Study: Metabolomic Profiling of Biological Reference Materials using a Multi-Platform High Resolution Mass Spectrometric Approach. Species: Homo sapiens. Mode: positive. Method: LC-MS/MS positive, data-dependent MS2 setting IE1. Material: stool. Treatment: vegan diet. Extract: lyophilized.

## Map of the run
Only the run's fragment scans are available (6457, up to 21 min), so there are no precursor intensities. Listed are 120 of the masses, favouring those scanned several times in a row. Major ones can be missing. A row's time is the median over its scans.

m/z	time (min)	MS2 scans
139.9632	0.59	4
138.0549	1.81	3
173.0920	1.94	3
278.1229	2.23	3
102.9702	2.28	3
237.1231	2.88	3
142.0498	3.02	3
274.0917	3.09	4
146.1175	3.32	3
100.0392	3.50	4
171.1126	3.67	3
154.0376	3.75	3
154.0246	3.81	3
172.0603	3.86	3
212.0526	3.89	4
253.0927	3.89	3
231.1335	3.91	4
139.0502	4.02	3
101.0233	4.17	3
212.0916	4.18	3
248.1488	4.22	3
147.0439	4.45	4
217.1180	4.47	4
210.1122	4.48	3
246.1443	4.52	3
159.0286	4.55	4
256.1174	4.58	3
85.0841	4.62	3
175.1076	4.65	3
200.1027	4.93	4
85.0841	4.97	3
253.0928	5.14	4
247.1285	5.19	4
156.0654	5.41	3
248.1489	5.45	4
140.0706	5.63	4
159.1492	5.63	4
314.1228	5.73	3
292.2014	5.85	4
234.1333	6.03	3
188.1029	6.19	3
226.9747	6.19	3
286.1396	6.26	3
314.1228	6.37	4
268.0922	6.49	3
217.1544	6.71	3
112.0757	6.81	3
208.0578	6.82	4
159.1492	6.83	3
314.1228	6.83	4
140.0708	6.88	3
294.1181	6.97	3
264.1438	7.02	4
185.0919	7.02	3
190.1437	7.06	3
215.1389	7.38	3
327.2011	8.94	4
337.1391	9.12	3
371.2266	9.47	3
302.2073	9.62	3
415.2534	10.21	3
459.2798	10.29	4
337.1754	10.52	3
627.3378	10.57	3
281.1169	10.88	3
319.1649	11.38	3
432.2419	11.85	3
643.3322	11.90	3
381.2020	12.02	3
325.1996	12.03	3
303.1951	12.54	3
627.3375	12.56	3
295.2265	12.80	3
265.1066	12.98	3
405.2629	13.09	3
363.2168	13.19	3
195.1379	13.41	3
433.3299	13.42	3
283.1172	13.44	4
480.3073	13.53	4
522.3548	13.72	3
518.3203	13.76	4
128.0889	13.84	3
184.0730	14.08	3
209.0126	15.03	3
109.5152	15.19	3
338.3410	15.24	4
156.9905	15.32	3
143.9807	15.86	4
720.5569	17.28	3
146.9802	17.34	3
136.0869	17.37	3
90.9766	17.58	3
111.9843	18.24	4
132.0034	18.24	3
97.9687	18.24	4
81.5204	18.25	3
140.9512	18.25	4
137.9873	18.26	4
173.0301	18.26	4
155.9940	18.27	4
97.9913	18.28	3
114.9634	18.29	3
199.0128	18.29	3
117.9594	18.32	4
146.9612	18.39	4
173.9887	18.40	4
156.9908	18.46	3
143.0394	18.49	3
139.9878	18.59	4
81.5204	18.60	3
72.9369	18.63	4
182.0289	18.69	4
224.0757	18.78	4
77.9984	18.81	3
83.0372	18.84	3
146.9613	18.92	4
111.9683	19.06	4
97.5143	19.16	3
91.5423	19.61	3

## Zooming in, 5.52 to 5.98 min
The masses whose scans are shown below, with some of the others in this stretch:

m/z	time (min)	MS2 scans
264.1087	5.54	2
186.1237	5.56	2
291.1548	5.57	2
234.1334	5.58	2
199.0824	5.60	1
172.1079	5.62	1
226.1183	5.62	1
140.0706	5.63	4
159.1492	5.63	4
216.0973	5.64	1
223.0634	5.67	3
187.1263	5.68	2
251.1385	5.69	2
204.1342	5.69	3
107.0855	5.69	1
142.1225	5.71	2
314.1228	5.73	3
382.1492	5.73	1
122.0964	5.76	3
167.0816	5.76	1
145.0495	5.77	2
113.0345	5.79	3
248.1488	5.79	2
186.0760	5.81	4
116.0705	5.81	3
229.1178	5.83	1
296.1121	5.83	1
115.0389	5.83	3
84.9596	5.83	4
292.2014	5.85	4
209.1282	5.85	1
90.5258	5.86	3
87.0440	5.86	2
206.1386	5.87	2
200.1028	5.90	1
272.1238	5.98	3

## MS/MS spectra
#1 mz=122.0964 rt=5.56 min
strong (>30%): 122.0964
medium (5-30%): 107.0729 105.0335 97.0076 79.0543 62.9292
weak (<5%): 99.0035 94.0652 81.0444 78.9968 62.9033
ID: C8H12N+; most likely C8H11N as [M+H]+. No structure assigned.

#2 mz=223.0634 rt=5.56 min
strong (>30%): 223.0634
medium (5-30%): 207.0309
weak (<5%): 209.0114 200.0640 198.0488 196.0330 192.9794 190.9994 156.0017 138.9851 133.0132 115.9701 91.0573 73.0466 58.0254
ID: Reads as siloxane background ion. Confidence 0.95.

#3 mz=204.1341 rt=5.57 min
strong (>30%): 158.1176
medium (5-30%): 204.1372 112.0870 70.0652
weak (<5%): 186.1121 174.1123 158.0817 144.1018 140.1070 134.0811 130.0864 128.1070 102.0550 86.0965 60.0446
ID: The ion is C8H18N3O3+.

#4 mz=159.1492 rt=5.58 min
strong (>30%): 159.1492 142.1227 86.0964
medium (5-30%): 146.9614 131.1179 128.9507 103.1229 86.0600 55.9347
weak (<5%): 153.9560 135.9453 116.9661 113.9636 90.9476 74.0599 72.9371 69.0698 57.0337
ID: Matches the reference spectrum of C3:0 Cadaverine. Formula C8H18N2O, ion [M+H]+, structure CCC(=O)NCCCCCN.
Fragment ions:
  m/z 159.1492 C8H19N2O+ precursor
  m/z 142.1227 C8H16NO+ (NH3 lost)
  m/z 103.1229 C5H15N2+ from *NCCCCCN
  m/z 86.0964 C5H12N+ from *CCCCCN
  m/z 86.0600 C4H8NO+ from *CNC(=O)CC
  m/z 74.0599 C3H8NO+ (C5H11N lost)
  m/z 69.0698 C5H9+ (C3H10N2O lost)
  m/z 57.0337 C3H5O+

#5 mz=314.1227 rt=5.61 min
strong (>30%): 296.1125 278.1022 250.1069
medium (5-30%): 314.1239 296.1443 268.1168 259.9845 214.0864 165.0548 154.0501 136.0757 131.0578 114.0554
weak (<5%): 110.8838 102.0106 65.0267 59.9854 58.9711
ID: C14H20NO7+; most likely C14H19NO7 as [M+H]+. No structure assigned. Confidence 0.98.
Fragment ions:
  m/z 314.1239 C14H20NO7+ precursor
  m/z 296.1125 C14H18NO6+ (H2O lost)
  m/z 278.1022 C14H16NO5+ (2 H2O lost)
  m/z 250.1069 C13H16NO4+ (CH2O2 + H2O lost)
  m/z 214.0864 C13H12NO2+
  m/z 165.0548 C9H9O3+
  m/z 154.0501 C7H8NO3+
  m/z 136.0757 C8H10NO+
  m/z 114.0554 C5H8NO2+
Chance of each structure for C14H19NO7 [M+H]+:
  O=C(O)C(Cc1ccc(O)cc1)NCC1(O)OCC(O)C1O (in silico) 10%
  O=C(O)C(Cc1ccc(O)cc1)NCC(=O)C(O)C(O)CO (in silico) 7%
  something else 83%

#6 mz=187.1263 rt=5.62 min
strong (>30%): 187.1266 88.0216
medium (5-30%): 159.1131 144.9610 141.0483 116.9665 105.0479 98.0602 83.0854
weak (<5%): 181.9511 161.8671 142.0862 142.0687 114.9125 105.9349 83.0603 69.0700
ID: Best ion formula, uncertain: C9H19N2S+. Confidence 0.57.
Fragment ions:
  m/z 187.1266 C9H19N2S+ precursor
  m/z 142.0687 C7H12NS+ (C2H7N lost)
  m/z 105.0479 C3H9N2S+ (C6H10 lost)
  m/z 88.0216 C3H6NS+ (C6H13N lost)
  m/z 83.0854 C6H11+
  m/z 83.0603 C4H7N2+
  m/z 69.0700 C5H9+
Chance of each structure for C9H18N2S [M+H]+:
  3-cyclohexyl-1,1-dimethylthiourea, CN(C)C(=S)NC1CCCCC1 28%
  something else 72%

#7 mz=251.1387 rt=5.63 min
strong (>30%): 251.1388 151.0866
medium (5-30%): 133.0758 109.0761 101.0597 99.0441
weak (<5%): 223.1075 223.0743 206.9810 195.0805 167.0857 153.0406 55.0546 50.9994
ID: Ranked ion formulas (unconfirmed): C13H19N2O3+ 0.88. If right, neutral C13H18N2O3, [M+H]+. Under C13H19N2O3+: fragment formulas: 223.1075 C11H15N2O3+, 151.0866 C8H11N2O+, 133.0758 C8H9N2+, 109.0761 C6H9N2+, 101.0597 C5H9O2+, 99.0441 C5H7O2+, 55.0546 C4H7+. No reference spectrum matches.

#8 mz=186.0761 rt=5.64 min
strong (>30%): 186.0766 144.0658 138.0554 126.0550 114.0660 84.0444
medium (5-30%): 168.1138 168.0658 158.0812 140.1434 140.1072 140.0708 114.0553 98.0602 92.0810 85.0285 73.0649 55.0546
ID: The ion is C8H12NO4+. Confidence 1.00.
Fragment ions:
  m/z 186.0766 C8H12NO4+ precursor
  m/z 168.0658 C8H10NO3+ (H2O lost)
  m/z 158.0812 C7H12NO3+ (CO lost)
  m/z 144.0658 C6H10NO3+ (C2H2O lost)
  m/z 140.0708 C7H10NO2+ (CH2O2 lost)
  m/z 138.0554 C7H8NO2+ (CH4O2 lost)
  m/z 126.0550 C6H8NO2+ (C2H4O2 lost)
  m/z 114.0553 C5H8NO2+ (C3H4O2 lost)
  m/z 98.0602 C5H8NO+ (C3H4O3 lost)
  m/z 85.0285 C4H5O2+
  m/z 84.0444 C4H6NO+
  m/z 73.0649 C4H9O+
  m/z 55.0546 C4H7+
Chance of each structure for C8H13NO5 [M+H-H2O]+:
  CC1=NC2C(O1)OC(CO)C(O)C2O 11%
  2-Acetamidoglucal, CC(=O)NC1=COC(CO)C(O)C1O 4%
  CC(=O)NC1C2OCC(O2)C(O)C1O 4%
  something else 81%

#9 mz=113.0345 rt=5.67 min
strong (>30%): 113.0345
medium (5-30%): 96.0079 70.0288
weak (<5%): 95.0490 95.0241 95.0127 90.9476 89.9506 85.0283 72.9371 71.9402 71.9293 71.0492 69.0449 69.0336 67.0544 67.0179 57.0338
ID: C4H5N2O2+; most likely C4H4N2O2 as [M+H]+. No structure assigned. Confidence 0.95.
Fragment ions:
  m/z 113.0345 C4H5N2O2+ precursor
  m/z 96.0079 C4H2NO2+ (NH3 lost)
  m/z 95.0241 C4H3N2O+ (H2O lost)
  m/z 70.0288 C3H4NO+ (HNCO lost)
Chance of each structure for C4H4N2O2 [M+H]+:
  Uracil, O=c1cc[nH]c(=O)[nH]1 48%
  something else 52%

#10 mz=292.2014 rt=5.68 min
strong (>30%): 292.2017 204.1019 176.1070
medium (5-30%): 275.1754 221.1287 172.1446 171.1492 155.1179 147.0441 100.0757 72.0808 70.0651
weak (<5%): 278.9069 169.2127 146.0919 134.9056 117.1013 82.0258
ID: The ion is C16H26N3O2+. Confidence 0.98.
Fragment ions:
  m/z 292.2017 C16H26N3O2+ precursor
  m/z 275.1754 C16H23N2O2+ (NH3 lost)
  m/z 221.1287 C12H17N2O2+ (C4H9N lost)
  m/z 204.1019 C12H14NO2+ (C4H12N2 lost)
  m/z 176.1070 C11H14NO+
  m/z 172.1446 C8H18N3O+
  m/z 171.1492 C9H19N2O+
  m/z 155.1179 C8H15N2O+
  m/z 147.0441 C9H7O2+
  m/z 146.0919 C5H12N3O2+
  m/z 117.1013 C5H13N2O+
  m/z 100.0757 C5H10NO+
  m/z 72.0808 C4H10N+
  m/z 70.0651 C4H8N+

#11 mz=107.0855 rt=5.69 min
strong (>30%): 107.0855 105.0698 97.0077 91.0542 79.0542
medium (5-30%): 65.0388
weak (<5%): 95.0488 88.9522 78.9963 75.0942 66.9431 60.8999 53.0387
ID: The ion is C8H11+. Confidence 1.00.
Fragment ions:
  m/z 107.0855 C8H11+ precursor
  m/z 91.0542 C7H7+ (CH4 lost)
  m/z 79.0542 C6H7+ (C2H4 lost)
  m/z 65.0388 C5H5+ (C3H6 lost)
  m/z 53.0387 C4H5+ (C4H6 lost)
Chance of each structure for C8H12O [M+H-H2O]+:
  2,5-dimethylcyclohexa-2,4-dien-1-ol, CC1=CC=C(C)C(O)C1 7%
  1,5-dimethylcyclohexa-2,4-dien-1-ol, CC1=CC=CC(C)(O)C1 6%
  1,4-dimethylcyclohexa-2,4-dien-1-ol, CC1=CCC(C)(O)C=C1 5%
  something else 82%

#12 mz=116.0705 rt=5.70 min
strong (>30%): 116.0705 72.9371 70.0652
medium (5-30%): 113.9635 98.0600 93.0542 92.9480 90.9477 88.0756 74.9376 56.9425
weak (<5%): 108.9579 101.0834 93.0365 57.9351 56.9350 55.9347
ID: The ion is C5H10NO2+. Confidence 1.00. Likely class: Carboxylic acids and derivatives. May be an in-source fragment.
Fragment ions:
  m/z 116.0705 C5H10NO2+ precursor
  m/z 98.0600 C5H8NO+ (H2O lost)
  m/z 88.0756 C4H10NO+ (CO lost)
  m/z 70.0652 C4H8N+ (CH2O2 lost)

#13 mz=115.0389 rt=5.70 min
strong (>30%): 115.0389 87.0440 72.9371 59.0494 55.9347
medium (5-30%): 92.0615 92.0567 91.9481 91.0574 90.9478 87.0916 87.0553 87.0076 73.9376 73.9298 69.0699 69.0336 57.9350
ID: The ion is C5H7O3+. This scan alone may not settle the call. Some main peaks are unassigned, so the spectrum may be mixed.

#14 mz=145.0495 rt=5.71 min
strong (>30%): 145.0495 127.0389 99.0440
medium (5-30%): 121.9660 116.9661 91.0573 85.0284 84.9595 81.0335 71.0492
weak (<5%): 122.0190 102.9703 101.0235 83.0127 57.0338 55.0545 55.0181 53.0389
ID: The ion is C6H9O4+. Confidence 1.00.
Fragment ions:
  m/z 145.0495 C6H9O4+ precursor
  m/z 127.0389 C6H7O3+ (H2O lost)
  m/z 99.0440 C5H7O2+ (CH2O2 lost)
  m/z 85.0284 C4H5O2+ (C2H4O2 lost)
  m/z 83.0127 C4H3O2+ (C2H6O2 lost)
  m/z 81.0335 C5H5O+ (CH2O2 + H2O lost)
  m/z 71.0492 C4H7O+ (C2H2O3 lost)
  m/z 57.0338 C3H5O+ (C3H4O3 lost)
  m/z 53.0389 C4H5+ (C2H4O4 lost)

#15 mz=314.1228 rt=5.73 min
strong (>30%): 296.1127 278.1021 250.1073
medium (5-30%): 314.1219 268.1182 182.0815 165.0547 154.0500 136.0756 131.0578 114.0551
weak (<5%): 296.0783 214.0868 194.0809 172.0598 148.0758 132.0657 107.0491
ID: C14H20NO7+; most likely C14H19NO7 as [M+H]+. No structure assigned. Confidence 0.99. Likely class: Carboxylic acids and derivatives.
Fragment ions:
  m/z 314.1219 C14H20NO7+ precursor
  m/z 296.1127 C14H18NO6+ (H2O lost)
  m/z 278.1021 C14H16NO5+ (2 H2O lost)
  m/z 268.1182 C13H18NO5+ (CH2O2 lost)
  m/z 250.1073 C13H16NO4+ (CH2O2 + H2O lost)
  m/z 182.0815 C9H12NO3+
  m/z 165.0547 C9H9O3+
  m/z 154.0500 C7H8NO3+
  m/z 148.0758 C9H10NO+
  m/z 136.0756 C8H10NO+
  m/z 132.0657 C5H10NO3+
  m/z 114.0551 C5H8NO2+
  m/z 107.0491 C7H7O+
Chance of each structure for C14H19NO7 [M+H]+:
  O=C(O)C(Cc1ccc(O)cc1)NCC1(O)OCC(O)C1O (in silico) 10%
  O=C(O)C(Cc1ccc(O)cc1)NCC(=O)C(O)C(O)CO (in silico) 7%
  something else 83%

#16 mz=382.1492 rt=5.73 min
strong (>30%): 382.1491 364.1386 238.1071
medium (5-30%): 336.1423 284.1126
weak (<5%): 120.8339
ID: C18H24NO8+; most likely C18H23NO8 as [M+H]+. No structure assigned. Confidence 0.72.
Fragment ions:
  m/z 382.1491 C18H24NO8+ precursor
  m/z 364.1386 C18H22NO7+ (H2O lost)
  m/z 284.1126 C13H18NO6+ (C5H6O2 lost)
  m/z 238.1071 C12H16NO4+

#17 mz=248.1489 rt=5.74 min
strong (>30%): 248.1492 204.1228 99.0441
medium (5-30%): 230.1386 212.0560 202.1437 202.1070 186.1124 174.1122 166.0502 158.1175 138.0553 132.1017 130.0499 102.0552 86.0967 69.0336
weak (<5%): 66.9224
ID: C11H22NO5+; most likely C11H21NO5 as [M+H]+. No structure assigned. Confidence 0.94.
Fragment ions:
  m/z 248.1492 C11H22NO5+ precursor
  m/z 230.1386 C11H20NO4+ (H2O lost)
  m/z 204.1228 C9H18NO4+ (C2H4O lost)
  m/z 202.1437 C10H20NO3+ (CH2O2 lost)
  m/z 202.1070 C9H16NO4+ (C2H6O lost)
  m/z 186.1124 C9H16NO3+ (C2H6O2 lost)
  m/z 174.1122 C8H16NO3+ (C3H6O2 lost)
  m/z 158.1175 C8H16NO2+ (C3H6O3 lost)
  m/z 132.1017 C6H14NO2+
  m/z 130.0499 C5H8NO3+
  m/z 102.0552 C4H8NO2+
  m/z 99.0441 C5H7O2+
  m/z 86.0967 C5H12N+
  m/z 69.0336 C4H5O+

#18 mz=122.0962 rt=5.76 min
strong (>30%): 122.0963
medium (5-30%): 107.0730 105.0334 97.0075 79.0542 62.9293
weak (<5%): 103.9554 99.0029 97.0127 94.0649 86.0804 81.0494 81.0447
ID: C8H12N+; most likely C8H11N as [M+H]+. No structure assigned.

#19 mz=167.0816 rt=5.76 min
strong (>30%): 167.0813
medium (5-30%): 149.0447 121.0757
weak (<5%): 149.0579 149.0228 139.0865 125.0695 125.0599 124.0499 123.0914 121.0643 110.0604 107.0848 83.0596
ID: The ion is C8H11N2O2+. Confidence 0.99.
Fragment ions:
  m/z 167.0813 C8H11N2O2+ precursor
  m/z 139.0865 C7H11N2O+ (CO lost)
  m/z 125.0599 C7H9O2+ (CH2N2 lost)
  m/z 123.0914 C7H11N2+ (CO2 lost)
  m/z 121.0757 C7H9N2+ (CH2O2 lost)
  m/z 110.0604 C6H8NO+ (C2H3NO lost)
  m/z 83.0596 C4H7N2+ (C4H4O2 lost)

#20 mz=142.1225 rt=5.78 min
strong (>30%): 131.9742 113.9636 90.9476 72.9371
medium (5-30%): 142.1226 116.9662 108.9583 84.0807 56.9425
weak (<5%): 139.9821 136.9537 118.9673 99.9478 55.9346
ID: This mass peaks at the same time as that of scan 4, and together they fit one molecule, C8H18N2O, as [M+H]+ there and [M+H-NH3]+ here. From this scan alone: Reads as inorganic or metal-containing ion. Confidence 0.80.

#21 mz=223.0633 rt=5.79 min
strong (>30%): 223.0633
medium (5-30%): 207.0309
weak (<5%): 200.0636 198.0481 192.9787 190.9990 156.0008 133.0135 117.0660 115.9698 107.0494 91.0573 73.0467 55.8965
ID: Reads as siloxane background ion. Confidence 0.95.

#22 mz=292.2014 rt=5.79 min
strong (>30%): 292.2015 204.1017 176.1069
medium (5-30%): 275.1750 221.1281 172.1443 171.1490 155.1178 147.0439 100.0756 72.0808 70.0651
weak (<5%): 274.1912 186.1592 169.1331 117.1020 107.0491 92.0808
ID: The ion is C16H26N3O2+. Confidence 0.98.
Fragment ions:
  m/z 292.2015 C16H26N3O2+ precursor
  m/z 275.1750 C16H23N2O2+ (NH3 lost)
  m/z 274.1912 C16H24N3O+ (H2O lost)
  m/z 221.1281 C12H17N2O2+ (C4H9N lost)
  m/z 204.1017 C12H14NO2+ (C4H12N2 lost)
  m/z 176.1069 C11H14NO+
  m/z 172.1443 C8H18N3O+
  m/z 171.1490 C9H19N2O+
  m/z 169.1331 C9H17N2O+
  m/z 155.1178 C8H15N2O+
  m/z 147.0439 C9H7O2+
  m/z 100.0756 C5H10NO+
  m/z 72.0808 C4H10N+
  m/z 70.0651 C4H8N+

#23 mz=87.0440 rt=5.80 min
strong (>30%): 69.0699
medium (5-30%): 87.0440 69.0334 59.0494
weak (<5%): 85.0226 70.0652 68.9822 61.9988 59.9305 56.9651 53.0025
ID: The ion is C4H7O2+. This scan alone may not settle the call.

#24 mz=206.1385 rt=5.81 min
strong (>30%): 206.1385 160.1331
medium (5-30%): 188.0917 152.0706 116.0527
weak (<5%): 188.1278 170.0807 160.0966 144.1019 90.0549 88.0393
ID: C9H20NO4+; most likely C9H19NO4 as [M+H]+. No structure assigned. Confidence 0.99.
Fragment ions:
  m/z 206.1385 C9H20NO4+ precursor
  m/z 160.1331 C8H18NO2+ (CH2O2 lost)
  m/z 88.0393 C3H6NO2+
Chance of each structure for C9H19NO4 [M+H]+:
  CCC(C)C(NC(C)C(O)O)C(=O)O 19%
  CC(C)CC(NC(C)C(O)O)C(=O)O 4%
  something else 77%

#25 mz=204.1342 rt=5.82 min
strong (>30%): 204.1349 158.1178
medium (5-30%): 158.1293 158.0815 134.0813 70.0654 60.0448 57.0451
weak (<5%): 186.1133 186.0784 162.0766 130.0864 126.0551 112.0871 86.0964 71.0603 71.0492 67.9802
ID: C8H18N3O3+; most likely C8H17N3O3 as [M+H]+. No structure assigned. Confidence 0.86.
Fragment ions:
  m/z 204.1349 C8H18N3O3+ precursor
  m/z 158.1293 C7H16N3O+ (CH2O2 lost)
  m/z 158.0815 C7H12NO3+ (CH6N2 lost)
  m/z 134.0813 C5H12NO3+ (C3H6N2 lost)
  m/z 130.0864 C6H12NO2+ (C2H6N2O lost)
  m/z 126.0551 C6H8NO2+
  m/z 112.0871 C5H10N3+ (C3H8O3 lost)
  m/z 86.0964 C5H12N+
  m/z 71.0603 C3H7N2+
  m/z 71.0492 C4H7O+
  m/z 70.0654 C4H8N+
  m/z 60.0448 C2H6NO+
  m/z 57.0451 C2H5N2+
Chance of each structure for C8H17N3O3 [M+H]+:
  CN=C(NC)NCCCC(O)C(=O)O (in silico) 15%
  something else 85%

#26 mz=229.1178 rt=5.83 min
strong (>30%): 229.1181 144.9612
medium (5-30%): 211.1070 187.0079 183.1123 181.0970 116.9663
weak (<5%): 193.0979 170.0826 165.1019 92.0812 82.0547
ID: Best ion formula, uncertain: C10H17N2O4+. This ion alone may not settle the call.

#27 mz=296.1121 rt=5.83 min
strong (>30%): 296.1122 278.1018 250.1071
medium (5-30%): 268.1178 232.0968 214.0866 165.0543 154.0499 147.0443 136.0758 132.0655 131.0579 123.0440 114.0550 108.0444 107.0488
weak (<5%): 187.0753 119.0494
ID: The ion is C14H18NO6+. Confidence 0.99. Likely class: Carboxylic acids and derivatives.
Fragment ions:
  m/z 296.1122 C14H18NO6+ precursor
  m/z 278.1018 C14H16NO5+ (H2O lost)
  m/z 268.1178 C13H18NO5+ (CO lost)
  m/z 250.1071 C13H16NO4+ (CH2O2 lost)
  m/z 232.0968 C13H14NO3+ (CH2O2 + H2O lost)
  m/z 214.0866 C13H12NO2+
  m/z 187.0753 C12H11O2+
  m/z 165.0543 C9H9O3+
  m/z 154.0499 C7H8NO3+
  m/z 147.0443 C9H7O2+
  m/z 136.0758 C8H10NO+
  m/z 132.0655 C5H10NO3+
  m/z 123.0440 C7H7O2+
  m/z 119.0494 C8H7O+
  m/z 114.0550 C5H8NO2+
  m/z 108.0444 C6H6NO+
  m/z 107.0488 C7H7O+

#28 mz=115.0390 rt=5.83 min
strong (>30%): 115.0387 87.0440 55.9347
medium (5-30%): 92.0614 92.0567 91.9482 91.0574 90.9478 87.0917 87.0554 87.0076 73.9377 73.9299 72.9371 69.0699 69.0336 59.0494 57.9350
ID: The ion is C5H7O3+. This scan alone may not settle the call. Some main peaks are unassigned, so the spectrum may be mixed.

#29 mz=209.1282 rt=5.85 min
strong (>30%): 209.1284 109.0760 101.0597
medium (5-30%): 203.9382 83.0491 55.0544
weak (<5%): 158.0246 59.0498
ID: Best ion formula, uncertain: C11H17N2O2+. Confidence 0.82.
Fragment ions:
  m/z 209.1284 C11H17N2O2+ precursor
  m/z 109.0760 C6H9N2+
  m/z 101.0597 C5H9O2+
  m/z 83.0491 C5H7O+
  m/z 59.0498 C3H7O+
  m/z 55.0544 C4H7+

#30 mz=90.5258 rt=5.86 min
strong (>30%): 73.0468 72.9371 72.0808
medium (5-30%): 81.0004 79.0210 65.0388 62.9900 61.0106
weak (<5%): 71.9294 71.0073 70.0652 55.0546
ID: No confident formula. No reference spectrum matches.

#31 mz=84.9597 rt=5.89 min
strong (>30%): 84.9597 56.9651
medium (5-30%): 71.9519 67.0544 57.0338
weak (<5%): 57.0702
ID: Losses from the precursor: CO to 56.9651. No confident formula. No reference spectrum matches.

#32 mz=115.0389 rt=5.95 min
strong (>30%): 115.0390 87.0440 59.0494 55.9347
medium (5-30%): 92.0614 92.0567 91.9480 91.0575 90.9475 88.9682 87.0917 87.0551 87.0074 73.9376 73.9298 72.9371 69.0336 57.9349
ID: C5H7O3+; most likely C5H6O3 as [M+H]+. No structure assigned. Some main peaks are unassigned, so the spectrum may be mixed.

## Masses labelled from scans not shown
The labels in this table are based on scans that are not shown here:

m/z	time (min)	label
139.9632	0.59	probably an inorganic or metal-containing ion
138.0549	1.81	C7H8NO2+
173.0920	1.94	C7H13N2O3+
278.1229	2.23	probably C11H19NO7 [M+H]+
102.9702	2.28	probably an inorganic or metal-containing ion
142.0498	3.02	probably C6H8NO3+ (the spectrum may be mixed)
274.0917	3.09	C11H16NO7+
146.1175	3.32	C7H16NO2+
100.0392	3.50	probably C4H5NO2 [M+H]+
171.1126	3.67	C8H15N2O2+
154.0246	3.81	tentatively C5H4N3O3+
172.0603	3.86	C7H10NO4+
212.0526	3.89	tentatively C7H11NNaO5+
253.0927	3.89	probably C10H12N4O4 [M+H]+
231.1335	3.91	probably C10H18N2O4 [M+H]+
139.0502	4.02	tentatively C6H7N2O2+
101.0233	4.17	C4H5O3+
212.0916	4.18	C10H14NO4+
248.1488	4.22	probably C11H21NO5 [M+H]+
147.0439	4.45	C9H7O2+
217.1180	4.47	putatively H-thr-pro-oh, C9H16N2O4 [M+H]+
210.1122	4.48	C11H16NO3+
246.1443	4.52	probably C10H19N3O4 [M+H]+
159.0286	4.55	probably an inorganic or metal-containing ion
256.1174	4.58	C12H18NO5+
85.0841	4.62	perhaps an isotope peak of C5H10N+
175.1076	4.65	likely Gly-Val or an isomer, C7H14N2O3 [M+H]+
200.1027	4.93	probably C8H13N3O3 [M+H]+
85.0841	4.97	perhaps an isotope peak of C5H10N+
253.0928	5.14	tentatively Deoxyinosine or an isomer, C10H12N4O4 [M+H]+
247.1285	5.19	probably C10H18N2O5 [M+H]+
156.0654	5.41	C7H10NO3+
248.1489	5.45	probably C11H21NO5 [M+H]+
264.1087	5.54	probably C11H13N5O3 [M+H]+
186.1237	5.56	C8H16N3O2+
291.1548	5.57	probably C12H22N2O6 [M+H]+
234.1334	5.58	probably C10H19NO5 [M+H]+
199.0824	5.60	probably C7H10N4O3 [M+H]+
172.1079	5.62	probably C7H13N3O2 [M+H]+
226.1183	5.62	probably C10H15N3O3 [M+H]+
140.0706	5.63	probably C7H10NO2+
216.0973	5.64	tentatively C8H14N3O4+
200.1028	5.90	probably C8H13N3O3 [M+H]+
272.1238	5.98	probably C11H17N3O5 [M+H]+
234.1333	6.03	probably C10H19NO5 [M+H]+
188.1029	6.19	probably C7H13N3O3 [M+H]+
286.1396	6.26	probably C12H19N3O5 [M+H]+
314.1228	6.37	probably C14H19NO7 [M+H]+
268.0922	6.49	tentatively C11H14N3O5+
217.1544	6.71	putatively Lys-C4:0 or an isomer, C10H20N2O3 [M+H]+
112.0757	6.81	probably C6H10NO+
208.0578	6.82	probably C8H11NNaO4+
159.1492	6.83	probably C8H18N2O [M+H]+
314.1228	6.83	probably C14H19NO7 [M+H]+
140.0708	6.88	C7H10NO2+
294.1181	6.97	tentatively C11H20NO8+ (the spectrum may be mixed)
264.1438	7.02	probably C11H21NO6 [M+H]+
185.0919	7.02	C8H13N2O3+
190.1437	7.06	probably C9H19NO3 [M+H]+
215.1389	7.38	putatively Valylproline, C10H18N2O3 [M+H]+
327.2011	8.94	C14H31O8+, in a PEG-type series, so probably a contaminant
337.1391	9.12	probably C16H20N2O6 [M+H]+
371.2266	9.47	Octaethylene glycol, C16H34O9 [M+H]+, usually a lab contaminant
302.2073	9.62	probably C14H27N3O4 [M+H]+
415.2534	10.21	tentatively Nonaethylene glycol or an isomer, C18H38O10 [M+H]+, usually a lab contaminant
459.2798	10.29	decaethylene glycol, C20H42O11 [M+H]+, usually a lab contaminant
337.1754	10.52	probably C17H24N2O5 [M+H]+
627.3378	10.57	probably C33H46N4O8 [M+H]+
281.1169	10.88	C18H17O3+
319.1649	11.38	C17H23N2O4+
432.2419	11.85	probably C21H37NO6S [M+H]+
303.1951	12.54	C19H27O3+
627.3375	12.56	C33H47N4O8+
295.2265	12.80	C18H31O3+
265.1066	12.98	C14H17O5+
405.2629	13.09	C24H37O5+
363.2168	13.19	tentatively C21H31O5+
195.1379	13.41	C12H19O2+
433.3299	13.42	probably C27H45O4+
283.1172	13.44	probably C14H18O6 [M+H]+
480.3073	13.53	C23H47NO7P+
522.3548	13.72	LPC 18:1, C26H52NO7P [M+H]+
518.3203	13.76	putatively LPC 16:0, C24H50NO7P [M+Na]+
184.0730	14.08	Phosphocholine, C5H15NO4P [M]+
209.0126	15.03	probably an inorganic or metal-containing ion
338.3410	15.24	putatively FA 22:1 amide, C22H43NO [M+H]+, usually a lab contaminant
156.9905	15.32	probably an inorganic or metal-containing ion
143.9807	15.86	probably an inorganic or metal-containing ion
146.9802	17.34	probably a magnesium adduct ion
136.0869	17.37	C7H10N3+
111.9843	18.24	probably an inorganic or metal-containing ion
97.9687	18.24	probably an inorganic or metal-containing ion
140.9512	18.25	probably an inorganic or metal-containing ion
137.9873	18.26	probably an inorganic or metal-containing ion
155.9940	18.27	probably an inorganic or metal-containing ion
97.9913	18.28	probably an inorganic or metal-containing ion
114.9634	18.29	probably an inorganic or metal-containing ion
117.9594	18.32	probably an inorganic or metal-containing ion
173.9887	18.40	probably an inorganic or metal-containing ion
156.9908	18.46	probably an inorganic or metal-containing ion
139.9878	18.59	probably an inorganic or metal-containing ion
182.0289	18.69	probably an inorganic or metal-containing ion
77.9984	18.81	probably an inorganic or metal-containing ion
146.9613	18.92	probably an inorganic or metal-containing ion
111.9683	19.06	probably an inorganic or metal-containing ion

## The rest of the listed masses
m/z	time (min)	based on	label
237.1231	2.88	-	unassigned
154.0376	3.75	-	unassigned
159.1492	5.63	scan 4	putatively C3:0 Cadaverine, C8H18N2O [M+H]+
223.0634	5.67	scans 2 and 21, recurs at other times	probably a siloxane background ion (perhaps background, or a peak's tail)
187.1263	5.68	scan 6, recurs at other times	tentatively C9H19N2S+ (perhaps background, or a peak's tail)
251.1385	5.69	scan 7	unassigned
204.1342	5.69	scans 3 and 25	probably C8H17N3O3 [M+H]+
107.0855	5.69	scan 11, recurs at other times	C8H11+ (perhaps background, or a peak's tail)
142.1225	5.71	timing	probably [M+H-NH3]+ of the molecule that gives 159.1492 (putatively C3:0 Cadaverine)
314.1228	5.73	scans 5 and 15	probably C14H19NO7 [M+H]+
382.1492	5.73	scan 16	probably C18H23NO8 [M+H]+
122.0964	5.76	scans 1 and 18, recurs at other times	probably C8H11N [M+H]+ (perhaps background, or a peak's tail)
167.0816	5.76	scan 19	C8H11N2O2+
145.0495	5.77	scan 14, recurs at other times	C6H9O4+ (perhaps background, or a peak's tail)
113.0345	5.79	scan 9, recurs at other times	probably C4H4N2O2 [M+H]+ (perhaps background, or a peak's tail)
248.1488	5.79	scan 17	probably C11H21NO5 [M+H]+
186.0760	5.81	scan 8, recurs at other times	C8H12NO4+ (perhaps background, or a peak's tail)
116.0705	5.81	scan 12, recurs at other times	C5H10NO2+ (perhaps background, or a peak's tail)
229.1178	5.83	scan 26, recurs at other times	tentatively C10H17N2O4+ (perhaps background, or a peak's tail)
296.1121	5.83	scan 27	C14H18NO6+
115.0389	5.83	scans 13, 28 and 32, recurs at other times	probably C5H6O3 [M+H]+ (the spectrum may be mixed) (perhaps background, or a peak's tail)
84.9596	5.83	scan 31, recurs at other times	unassigned (perhaps background, or a peak's tail)
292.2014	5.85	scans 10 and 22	C16H26N3O2+
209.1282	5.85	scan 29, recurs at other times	tentatively C11H17N2O2+ (perhaps background, or a peak's tail)
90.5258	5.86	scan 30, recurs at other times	unassigned (perhaps background, or a peak's tail)
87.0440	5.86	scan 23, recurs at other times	probably C4H7O2+ (perhaps background, or a peak's tail)
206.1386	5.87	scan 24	probably C9H19NO4 [M+H]+
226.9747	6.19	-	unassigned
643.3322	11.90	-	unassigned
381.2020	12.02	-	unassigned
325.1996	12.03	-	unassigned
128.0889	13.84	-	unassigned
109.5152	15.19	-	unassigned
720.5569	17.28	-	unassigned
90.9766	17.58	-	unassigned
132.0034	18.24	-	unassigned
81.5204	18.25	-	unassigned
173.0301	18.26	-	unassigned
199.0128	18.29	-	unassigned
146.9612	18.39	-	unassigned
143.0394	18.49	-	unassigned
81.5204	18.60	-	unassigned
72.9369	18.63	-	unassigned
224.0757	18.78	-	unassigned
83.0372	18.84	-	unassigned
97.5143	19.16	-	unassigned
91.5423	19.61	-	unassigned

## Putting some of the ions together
- At 5.63 min, 2 masses probably come from one molecule, putatively C3:0 Cadaverine (C8H18N2O): 159.1492 [M+H]+ and 142.1225 [M+H-NH3]+.